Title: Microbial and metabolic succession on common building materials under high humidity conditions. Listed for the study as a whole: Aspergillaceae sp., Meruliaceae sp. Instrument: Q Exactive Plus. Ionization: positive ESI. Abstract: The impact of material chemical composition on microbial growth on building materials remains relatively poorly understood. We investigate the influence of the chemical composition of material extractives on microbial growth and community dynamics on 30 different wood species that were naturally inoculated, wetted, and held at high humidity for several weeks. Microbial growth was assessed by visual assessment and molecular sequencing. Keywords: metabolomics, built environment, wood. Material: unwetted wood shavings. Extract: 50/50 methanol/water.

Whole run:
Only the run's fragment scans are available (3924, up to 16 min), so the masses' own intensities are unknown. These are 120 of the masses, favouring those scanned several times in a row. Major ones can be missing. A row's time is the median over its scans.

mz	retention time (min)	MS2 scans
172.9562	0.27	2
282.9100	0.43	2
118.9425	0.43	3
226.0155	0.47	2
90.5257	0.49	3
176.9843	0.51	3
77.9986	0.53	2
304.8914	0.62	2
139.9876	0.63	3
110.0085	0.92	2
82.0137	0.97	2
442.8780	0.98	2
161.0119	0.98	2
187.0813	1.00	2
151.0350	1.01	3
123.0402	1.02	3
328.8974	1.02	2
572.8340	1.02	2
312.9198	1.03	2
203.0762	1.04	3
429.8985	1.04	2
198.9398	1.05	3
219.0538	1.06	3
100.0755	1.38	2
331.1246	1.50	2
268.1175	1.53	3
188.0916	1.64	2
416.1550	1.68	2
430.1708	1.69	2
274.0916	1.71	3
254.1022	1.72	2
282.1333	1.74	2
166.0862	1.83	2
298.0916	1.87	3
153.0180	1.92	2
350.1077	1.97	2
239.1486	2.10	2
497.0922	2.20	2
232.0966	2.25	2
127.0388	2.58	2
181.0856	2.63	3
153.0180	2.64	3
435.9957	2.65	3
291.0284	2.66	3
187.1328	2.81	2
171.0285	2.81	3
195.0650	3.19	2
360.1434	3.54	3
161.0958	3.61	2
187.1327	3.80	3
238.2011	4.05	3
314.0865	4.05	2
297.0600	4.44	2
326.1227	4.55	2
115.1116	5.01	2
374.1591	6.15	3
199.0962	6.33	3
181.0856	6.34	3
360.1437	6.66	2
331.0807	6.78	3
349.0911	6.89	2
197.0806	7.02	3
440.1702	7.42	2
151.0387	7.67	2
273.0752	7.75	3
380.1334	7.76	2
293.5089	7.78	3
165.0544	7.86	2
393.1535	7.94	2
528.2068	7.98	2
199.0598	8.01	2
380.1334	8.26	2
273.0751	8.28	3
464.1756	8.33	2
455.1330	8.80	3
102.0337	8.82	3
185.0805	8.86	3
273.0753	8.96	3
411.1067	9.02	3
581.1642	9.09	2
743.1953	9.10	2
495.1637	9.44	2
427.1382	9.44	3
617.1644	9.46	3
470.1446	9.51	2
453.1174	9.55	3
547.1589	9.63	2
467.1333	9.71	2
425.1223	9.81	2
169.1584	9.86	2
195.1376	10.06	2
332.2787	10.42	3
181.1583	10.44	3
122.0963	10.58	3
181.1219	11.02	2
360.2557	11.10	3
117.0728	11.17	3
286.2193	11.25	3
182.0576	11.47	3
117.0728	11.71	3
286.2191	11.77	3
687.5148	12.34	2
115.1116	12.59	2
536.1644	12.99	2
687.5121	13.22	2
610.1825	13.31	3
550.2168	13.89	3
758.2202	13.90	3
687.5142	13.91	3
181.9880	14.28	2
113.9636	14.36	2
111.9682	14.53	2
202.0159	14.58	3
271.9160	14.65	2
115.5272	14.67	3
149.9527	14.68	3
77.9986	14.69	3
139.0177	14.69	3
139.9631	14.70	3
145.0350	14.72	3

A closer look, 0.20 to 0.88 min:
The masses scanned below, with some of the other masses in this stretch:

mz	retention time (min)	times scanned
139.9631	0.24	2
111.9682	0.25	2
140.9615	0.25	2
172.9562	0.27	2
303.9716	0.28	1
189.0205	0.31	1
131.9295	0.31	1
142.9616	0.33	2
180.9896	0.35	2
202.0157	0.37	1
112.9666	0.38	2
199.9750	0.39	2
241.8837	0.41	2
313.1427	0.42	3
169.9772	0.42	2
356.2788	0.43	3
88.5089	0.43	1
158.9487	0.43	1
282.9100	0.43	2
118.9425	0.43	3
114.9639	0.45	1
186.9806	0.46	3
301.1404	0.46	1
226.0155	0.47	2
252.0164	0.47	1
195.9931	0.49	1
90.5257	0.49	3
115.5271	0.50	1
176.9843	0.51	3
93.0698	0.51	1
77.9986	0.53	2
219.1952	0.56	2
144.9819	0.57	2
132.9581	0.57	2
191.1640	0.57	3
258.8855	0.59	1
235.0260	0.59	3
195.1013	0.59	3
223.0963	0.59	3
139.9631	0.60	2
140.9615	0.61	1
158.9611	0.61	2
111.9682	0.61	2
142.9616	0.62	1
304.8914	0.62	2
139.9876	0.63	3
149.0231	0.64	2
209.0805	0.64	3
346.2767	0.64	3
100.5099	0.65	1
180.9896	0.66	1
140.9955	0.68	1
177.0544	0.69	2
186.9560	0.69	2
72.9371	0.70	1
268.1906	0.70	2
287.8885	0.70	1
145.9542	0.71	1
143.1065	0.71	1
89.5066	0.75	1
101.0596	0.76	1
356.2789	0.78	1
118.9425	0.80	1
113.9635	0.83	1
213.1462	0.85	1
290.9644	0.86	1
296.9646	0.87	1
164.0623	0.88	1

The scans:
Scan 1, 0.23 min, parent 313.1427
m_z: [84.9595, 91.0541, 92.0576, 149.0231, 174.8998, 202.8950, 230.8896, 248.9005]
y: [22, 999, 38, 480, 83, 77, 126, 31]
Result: Benzyl butyl phthalate, CCCCOC(=O)c1ccccc1C(=O)OCc1ccccc1 or a close isomer (C19H20O4, [M+H]+). Likely class: Benzene and substituted derivatives.
Fragment ions: 149.0231 C8H5O3+ | 91.0541 C7H7+
Chance of each structure for C19H20O4 [M+H]+: Benzyl butyl phthalate, CCCCOC(=O)c1ccccc1C(=O)OCc1ccccc1 0.47 | none of these 0.53

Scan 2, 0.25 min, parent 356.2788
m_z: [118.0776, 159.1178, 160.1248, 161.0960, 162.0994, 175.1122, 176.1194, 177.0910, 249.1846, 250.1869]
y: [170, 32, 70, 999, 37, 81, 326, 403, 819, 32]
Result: [M+NH4]+ of C20H34O4; best candidate, uncertain: 1,4-bis(2-tert-butylperoxypropan-2-yl)benzene, CC(C)(C)OOC(C)(C)c1ccc(C(C)(C)OOC(C)(C)C)cc1.
Fragment ions: 177.0910 C11H13O2+ | 176.1194 C12H16O+• | 175.1122 C12H15O+ | 161.0960 C11H13O+ | 118.0776 C9H10+•
Chance of each structure for C20H34O4 [M+NH4]+: 1,4-bis(2-tert-butylperoxypropan-2-yl)benzene, CC(C)(C)OOC(C)(C)c1ccc(C(C)(C)OOC(C)(C)C)cc1 0.57 | none of these 0.43

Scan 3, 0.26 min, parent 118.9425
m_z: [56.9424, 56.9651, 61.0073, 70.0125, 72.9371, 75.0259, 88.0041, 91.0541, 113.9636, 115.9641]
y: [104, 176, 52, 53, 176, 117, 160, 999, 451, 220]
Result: Likely iron adduct ion: FeC2H2NNa+.

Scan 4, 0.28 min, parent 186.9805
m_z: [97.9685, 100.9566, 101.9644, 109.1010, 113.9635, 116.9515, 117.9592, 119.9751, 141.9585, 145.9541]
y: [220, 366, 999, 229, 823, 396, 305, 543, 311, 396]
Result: Likely inorganic or metal-containing ion.

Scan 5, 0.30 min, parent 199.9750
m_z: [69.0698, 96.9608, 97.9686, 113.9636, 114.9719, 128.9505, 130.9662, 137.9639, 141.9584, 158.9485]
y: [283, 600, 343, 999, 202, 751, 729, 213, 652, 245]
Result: Likely inorganic or metal-containing ion.

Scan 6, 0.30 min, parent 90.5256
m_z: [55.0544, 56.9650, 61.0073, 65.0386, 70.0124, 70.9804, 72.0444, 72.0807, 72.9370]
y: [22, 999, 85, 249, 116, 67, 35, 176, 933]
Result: No confident match or formula.

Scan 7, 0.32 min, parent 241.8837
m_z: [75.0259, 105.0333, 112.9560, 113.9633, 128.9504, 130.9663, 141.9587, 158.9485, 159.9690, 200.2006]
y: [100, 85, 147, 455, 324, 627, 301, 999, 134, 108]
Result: Likely inorganic or metal-containing ion.

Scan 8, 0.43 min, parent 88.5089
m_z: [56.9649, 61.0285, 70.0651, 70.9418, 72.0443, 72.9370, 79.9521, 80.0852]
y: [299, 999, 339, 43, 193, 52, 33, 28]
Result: Unknown.

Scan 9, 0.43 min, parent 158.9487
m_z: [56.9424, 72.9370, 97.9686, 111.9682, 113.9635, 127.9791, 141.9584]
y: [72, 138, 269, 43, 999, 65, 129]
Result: Likely inorganic or metal-containing ion.

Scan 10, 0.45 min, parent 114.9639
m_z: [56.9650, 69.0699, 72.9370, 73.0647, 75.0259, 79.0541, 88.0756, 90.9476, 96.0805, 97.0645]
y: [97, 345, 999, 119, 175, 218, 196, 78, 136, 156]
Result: Likely inorganic or metal-containing ion. This scan alone may not settle the call.

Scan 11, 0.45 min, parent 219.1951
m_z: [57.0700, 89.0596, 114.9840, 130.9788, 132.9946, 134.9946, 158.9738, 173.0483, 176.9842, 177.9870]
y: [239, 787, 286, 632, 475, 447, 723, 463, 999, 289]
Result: Ion C12H27O3+, likely [M+H]+ of C12H26O3; structure open. Some main peaks are unassigned, so the spectrum may be mixed.

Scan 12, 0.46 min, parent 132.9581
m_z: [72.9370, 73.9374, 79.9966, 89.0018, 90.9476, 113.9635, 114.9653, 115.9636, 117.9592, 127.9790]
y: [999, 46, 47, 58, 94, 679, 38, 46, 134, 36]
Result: Likely inorganic or metal-containing ion.

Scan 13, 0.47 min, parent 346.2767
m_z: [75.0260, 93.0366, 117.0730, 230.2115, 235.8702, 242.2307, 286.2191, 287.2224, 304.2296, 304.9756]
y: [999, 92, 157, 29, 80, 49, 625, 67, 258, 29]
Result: Precursor loses C3H6 to 304.2296. Ranked ion formulas (unconfirmed): C19H40NO2S+ 0.31.

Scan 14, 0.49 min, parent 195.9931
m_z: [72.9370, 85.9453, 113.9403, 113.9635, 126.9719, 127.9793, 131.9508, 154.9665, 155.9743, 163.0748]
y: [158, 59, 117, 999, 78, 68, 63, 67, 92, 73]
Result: Likely inorganic or metal-containing ion.

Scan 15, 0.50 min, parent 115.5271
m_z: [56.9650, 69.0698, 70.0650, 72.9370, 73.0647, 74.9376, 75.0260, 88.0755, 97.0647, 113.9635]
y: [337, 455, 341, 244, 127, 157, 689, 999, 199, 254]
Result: No annotation.

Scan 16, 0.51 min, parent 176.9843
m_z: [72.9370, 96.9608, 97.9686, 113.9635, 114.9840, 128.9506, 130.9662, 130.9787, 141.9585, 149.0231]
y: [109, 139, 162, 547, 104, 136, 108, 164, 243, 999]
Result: Likely inorganic or metal-containing ion.

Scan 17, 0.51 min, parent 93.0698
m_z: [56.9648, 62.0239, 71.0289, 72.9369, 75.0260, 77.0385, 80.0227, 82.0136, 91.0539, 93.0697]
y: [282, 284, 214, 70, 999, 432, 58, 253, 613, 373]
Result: Ion formula C7H9+; adduct and structure open. Some main peaks are unassigned, so the spectrum may be mixed.

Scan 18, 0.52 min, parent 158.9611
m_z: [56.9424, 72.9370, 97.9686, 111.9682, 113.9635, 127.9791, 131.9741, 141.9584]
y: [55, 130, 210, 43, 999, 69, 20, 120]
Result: Likely inorganic or metal-containing ion.

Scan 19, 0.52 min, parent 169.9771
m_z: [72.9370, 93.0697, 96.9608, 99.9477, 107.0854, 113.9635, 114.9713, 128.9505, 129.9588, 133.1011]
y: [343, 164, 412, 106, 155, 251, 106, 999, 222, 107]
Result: Likely iron adduct ion: FeC4H6N2O2+.

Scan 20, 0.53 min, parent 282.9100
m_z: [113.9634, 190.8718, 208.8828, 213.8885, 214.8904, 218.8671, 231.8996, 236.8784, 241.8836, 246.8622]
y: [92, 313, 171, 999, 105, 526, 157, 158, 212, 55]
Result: Likely inorganic or metal-containing ion.

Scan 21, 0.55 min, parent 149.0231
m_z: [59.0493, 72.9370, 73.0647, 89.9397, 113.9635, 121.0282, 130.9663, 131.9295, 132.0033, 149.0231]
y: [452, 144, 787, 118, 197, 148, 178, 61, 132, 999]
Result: Best ion formula, uncertain: C8H5O3+. May be an in-source fragment. Some main peaks are unassigned, so the spectrum may be mixed.

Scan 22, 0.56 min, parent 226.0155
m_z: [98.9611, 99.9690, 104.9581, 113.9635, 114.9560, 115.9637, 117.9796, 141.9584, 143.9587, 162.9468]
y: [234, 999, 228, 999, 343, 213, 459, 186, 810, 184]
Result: Likely inorganic or metal-containing ion.

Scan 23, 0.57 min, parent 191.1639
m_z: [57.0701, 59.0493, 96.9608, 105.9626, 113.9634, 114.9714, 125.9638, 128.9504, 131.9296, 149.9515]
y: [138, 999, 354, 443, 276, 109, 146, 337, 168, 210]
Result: Ion C10H23O3+, likely [M+H]+ of C10H22O3; structure open. Some main peaks are unassigned, so the spectrum may be mixed.

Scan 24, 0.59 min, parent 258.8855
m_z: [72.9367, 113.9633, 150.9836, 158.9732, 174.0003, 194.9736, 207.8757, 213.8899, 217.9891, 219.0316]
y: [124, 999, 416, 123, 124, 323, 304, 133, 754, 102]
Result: Likely inorganic or metal-containing ion.

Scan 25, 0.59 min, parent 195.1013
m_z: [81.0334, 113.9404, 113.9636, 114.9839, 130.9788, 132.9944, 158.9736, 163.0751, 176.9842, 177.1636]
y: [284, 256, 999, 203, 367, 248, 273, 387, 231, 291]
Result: Ion C11H15O3+, likely [M+H]+ of C11H14O3; structure open. Some main peaks are unassigned, so the spectrum may be mixed.

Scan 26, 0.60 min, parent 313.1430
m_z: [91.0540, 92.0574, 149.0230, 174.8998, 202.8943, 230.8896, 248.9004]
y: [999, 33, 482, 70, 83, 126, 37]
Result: Benzyl butyl phthalate, CCCCOC(=O)c1ccccc1C(=O)OCc1ccccc1 or a close isomer (C19H20O4, [M+H]+). Likely class: Benzene and substituted derivatives.
Fragment ions: 149.0230 C8H5O3+ | 91.0540 C7H7+
Chance of each structure for C19H20O4 [M+H]+: Benzyl butyl phthalate, CCCCOC(=O)c1ccccc1C(=O)OCc1ccccc1 0.47 | none of these 0.53

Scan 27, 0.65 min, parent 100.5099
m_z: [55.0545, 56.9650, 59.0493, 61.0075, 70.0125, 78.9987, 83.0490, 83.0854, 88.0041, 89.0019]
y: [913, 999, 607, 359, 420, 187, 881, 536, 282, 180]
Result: No annotation.

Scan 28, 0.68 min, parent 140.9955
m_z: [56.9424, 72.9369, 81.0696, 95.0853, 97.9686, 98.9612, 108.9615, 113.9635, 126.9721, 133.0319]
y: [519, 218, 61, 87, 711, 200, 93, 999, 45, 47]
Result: Likely inorganic or metal-containing ion.

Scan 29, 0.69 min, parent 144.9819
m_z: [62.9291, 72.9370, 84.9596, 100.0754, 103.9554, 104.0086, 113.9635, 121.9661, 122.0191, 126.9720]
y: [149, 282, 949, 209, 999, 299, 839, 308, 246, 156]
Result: Likely inorganic or metal-containing ion.

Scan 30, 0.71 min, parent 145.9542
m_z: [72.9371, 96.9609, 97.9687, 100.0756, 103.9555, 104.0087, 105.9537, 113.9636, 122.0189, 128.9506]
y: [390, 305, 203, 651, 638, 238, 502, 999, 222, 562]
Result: Likely inorganic or metal-containing ion.

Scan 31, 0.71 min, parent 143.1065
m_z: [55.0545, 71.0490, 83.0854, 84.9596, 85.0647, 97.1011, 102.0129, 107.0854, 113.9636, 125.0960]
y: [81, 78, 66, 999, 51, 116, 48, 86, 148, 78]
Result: Ion C8H15O2+, likely [M+H]+ of C8H14O2; structure open. Some main peaks are unassigned, so the spectrum may be mixed.

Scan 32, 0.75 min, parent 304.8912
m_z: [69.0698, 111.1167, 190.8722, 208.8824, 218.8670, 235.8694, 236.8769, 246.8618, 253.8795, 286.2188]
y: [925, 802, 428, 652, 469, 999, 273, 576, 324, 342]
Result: Likely inorganic or metal-containing ion.

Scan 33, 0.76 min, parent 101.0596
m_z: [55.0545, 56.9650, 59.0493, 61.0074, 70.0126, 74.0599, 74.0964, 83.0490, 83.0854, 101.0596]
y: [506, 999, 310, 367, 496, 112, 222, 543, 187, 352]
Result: Ion C5H9O2+, likely [M+H]+ of C5H8O2; structure open.

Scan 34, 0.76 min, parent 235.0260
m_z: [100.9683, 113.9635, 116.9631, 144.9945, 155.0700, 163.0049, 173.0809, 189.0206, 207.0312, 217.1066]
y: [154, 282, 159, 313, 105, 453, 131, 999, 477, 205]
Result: Likely iron adduct ion: FeC7H15O5+.

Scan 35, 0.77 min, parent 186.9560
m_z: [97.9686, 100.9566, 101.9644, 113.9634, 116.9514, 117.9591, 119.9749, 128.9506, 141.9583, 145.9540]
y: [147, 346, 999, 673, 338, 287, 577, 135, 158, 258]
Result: Likely inorganic or metal-containing ion.

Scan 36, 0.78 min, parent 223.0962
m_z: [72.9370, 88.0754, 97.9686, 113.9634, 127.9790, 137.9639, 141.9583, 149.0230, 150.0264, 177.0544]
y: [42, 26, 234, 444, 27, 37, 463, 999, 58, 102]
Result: [M+H]+ of C12H14O4; probably Diethyl phthalate, CCOC(=O)c1ccccc1C(=O)OCC or a near isomer. Some main peaks are unassigned, so the spectrum may be mixed.

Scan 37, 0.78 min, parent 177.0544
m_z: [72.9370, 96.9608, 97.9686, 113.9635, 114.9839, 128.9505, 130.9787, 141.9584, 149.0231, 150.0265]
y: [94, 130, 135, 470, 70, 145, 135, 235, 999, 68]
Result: [M+H-H2O]+ of C10H10O4; probably Monoethyl phthalate, CCOC(=O)c1ccccc1C(=O)O or a near isomer. Some main peaks are unassigned, so the spectrum may be mixed.

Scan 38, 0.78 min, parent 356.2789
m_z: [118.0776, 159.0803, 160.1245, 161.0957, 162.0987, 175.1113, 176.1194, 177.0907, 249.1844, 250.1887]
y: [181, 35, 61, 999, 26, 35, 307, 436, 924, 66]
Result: [M+NH4]+ of C20H34O4; best candidate, uncertain: 1,4-bis(2-tert-butylperoxypropan-2-yl)benzene, CC(C)(C)OOC(C)(C)c1ccc(C(C)(C)OOC(C)(C)C)cc1.
Fragment ions: 177.0907 C11H13O2+ | 176.1194 C12H16O+• | 161.0957 C11H13O+ | 118.0776 C9H10+•
Chance of each structure for C20H34O4 [M+NH4]+: 1,4-bis(2-tert-butylperoxypropan-2-yl)benzene, CC(C)(C)OOC(C)(C)c1ccc(C(C)(C)OOC(C)(C)C)cc1 0.57 | none of these 0.43

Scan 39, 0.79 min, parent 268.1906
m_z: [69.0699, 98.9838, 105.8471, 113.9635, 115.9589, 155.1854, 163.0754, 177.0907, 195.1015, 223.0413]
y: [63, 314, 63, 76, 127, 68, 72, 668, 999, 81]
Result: Ion formula C15H26NO3+; adduct and structure open. Some main peaks are unassigned, so the spectrum may be mixed.

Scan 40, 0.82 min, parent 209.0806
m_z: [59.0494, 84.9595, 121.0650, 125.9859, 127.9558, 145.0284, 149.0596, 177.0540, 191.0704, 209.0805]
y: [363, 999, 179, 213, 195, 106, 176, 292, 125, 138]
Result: Ion formula C11H13O4+; adduct and structure open. Some main peaks are unassigned, so the spectrum may be mixed.

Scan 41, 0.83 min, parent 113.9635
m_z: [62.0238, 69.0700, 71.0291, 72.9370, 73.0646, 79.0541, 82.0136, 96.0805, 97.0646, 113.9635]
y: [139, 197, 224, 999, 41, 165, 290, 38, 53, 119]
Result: Unknown.

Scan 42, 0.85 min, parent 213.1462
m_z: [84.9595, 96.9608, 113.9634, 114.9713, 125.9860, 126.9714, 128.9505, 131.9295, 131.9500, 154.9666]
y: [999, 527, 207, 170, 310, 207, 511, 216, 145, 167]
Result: Likely inorganic or metal-containing ion.

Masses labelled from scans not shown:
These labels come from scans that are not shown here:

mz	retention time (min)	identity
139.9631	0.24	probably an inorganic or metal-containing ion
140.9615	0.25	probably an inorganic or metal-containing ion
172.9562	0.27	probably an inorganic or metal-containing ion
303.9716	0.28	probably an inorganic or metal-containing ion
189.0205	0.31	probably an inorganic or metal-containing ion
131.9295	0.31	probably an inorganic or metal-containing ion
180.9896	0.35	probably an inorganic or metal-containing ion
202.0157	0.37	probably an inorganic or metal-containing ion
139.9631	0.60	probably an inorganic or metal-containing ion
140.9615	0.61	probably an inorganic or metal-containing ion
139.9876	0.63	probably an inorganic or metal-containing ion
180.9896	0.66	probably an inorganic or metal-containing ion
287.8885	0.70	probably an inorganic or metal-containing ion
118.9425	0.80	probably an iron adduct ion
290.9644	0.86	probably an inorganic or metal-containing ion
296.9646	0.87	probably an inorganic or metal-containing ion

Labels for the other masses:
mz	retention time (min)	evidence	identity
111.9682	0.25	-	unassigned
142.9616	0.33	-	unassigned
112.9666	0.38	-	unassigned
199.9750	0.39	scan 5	probably an inorganic or metal-containing ion
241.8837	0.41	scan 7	probably an inorganic or metal-containing ion
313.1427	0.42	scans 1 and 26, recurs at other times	Benzyl butyl phthalate or an isomer, C19H20O4 [M+H]+, usually a lab contaminant (perhaps background, or a peak's tail)
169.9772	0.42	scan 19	probably an iron adduct ion
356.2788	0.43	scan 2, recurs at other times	tentatively 1,4-bis(2-tert-butylperoxypropan-2-yl)benzene, C20H34O4 [M+NH4]+, usually a lab contaminant (perhaps background, or a peak's tail)
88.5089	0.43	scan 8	unassigned
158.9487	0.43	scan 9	probably an inorganic or metal-containing ion
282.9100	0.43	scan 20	probably an inorganic or metal-containing ion
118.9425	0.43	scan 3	probably an iron adduct ion
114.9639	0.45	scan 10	probably an inorganic or metal-containing ion
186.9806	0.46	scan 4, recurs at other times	probably an inorganic or metal-containing ion (perhaps background, or a peak's tail)
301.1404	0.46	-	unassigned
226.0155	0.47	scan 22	probably an inorganic or metal-containing ion
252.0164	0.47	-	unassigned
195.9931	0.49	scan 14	probably an inorganic or metal-containing ion
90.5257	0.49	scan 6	unassigned
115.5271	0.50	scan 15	unassigned
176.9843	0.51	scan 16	probably an inorganic or metal-containing ion
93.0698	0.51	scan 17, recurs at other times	probably C7H9+ (the spectrum may be mixed) (perhaps background, or a peak's tail)
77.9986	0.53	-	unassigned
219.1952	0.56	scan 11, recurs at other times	probably C12H26O3 [M+H]+ (the spectrum may be mixed) (perhaps background, or a peak's tail)
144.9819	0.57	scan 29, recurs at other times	probably an inorganic or metal-containing ion (perhaps background, or a peak's tail)
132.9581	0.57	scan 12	probably an inorganic or metal-containing ion
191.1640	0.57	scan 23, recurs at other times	probably C10H22O3 [M+H]+ (the spectrum may be mixed) (perhaps background, or a peak's tail)
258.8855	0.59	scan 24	probably an inorganic or metal-containing ion
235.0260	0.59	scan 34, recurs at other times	probably an iron adduct ion (perhaps background, or a peak's tail)
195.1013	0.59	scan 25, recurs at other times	probably C11H14O3 [M+H]+ (the spectrum may be mixed) (perhaps background, or a peak's tail)
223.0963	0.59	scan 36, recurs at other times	likely Diethyl phthalate or an isomer, C12H14O4 [M+H]+ (the spectrum may be mixed), usually a lab contaminant (perhaps background, or a peak's tail)
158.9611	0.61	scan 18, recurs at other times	probably an inorganic or metal-containing ion (perhaps background, or a peak's tail)
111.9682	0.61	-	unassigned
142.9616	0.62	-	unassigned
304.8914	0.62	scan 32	probably an inorganic or metal-containing ion
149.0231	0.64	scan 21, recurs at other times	tentatively C8H5O3+ (the spectrum may be mixed) (perhaps background, or a peak's tail)
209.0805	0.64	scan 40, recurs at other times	probably C11H13O4+ (the spectrum may be mixed) (perhaps background, or a peak's tail)
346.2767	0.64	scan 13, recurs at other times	unassigned (perhaps background, or a peak's tail)
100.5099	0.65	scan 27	unassigned
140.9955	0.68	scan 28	probably an inorganic or metal-containing ion
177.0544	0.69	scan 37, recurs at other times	likely Monoethyl phthalate or an isomer, C10H10O4 [M+H-H2O]+ (the spectrum may be mixed), usually a lab contaminant (perhaps background, or a peak's tail)
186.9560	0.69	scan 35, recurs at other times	probably an inorganic or metal-containing ion (perhaps background, or a peak's tail)
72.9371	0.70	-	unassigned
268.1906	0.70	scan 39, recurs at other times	probably C15H26NO3+ (the spectrum may be mixed) (perhaps background, or a peak's tail)
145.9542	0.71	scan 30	probably an inorganic or metal-containing ion
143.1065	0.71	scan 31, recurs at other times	probably C8H14O2 [M+H]+ (the spectrum may be mixed) (perhaps background, or a peak's tail)
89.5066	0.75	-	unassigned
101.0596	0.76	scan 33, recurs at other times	probably C5H8O2 [M+H]+ (perhaps background, or a peak's tail)
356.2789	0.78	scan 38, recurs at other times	tentatively 1,4-bis(2-tert-butylperoxypropan-2-yl)benzene, C20H34O4 [M+NH4]+, usually a lab contaminant (perhaps background, or a peak's tail)
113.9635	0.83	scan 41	unassigned
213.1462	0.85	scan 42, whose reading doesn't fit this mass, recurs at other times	unassigned (perhaps background, or a peak's tail)
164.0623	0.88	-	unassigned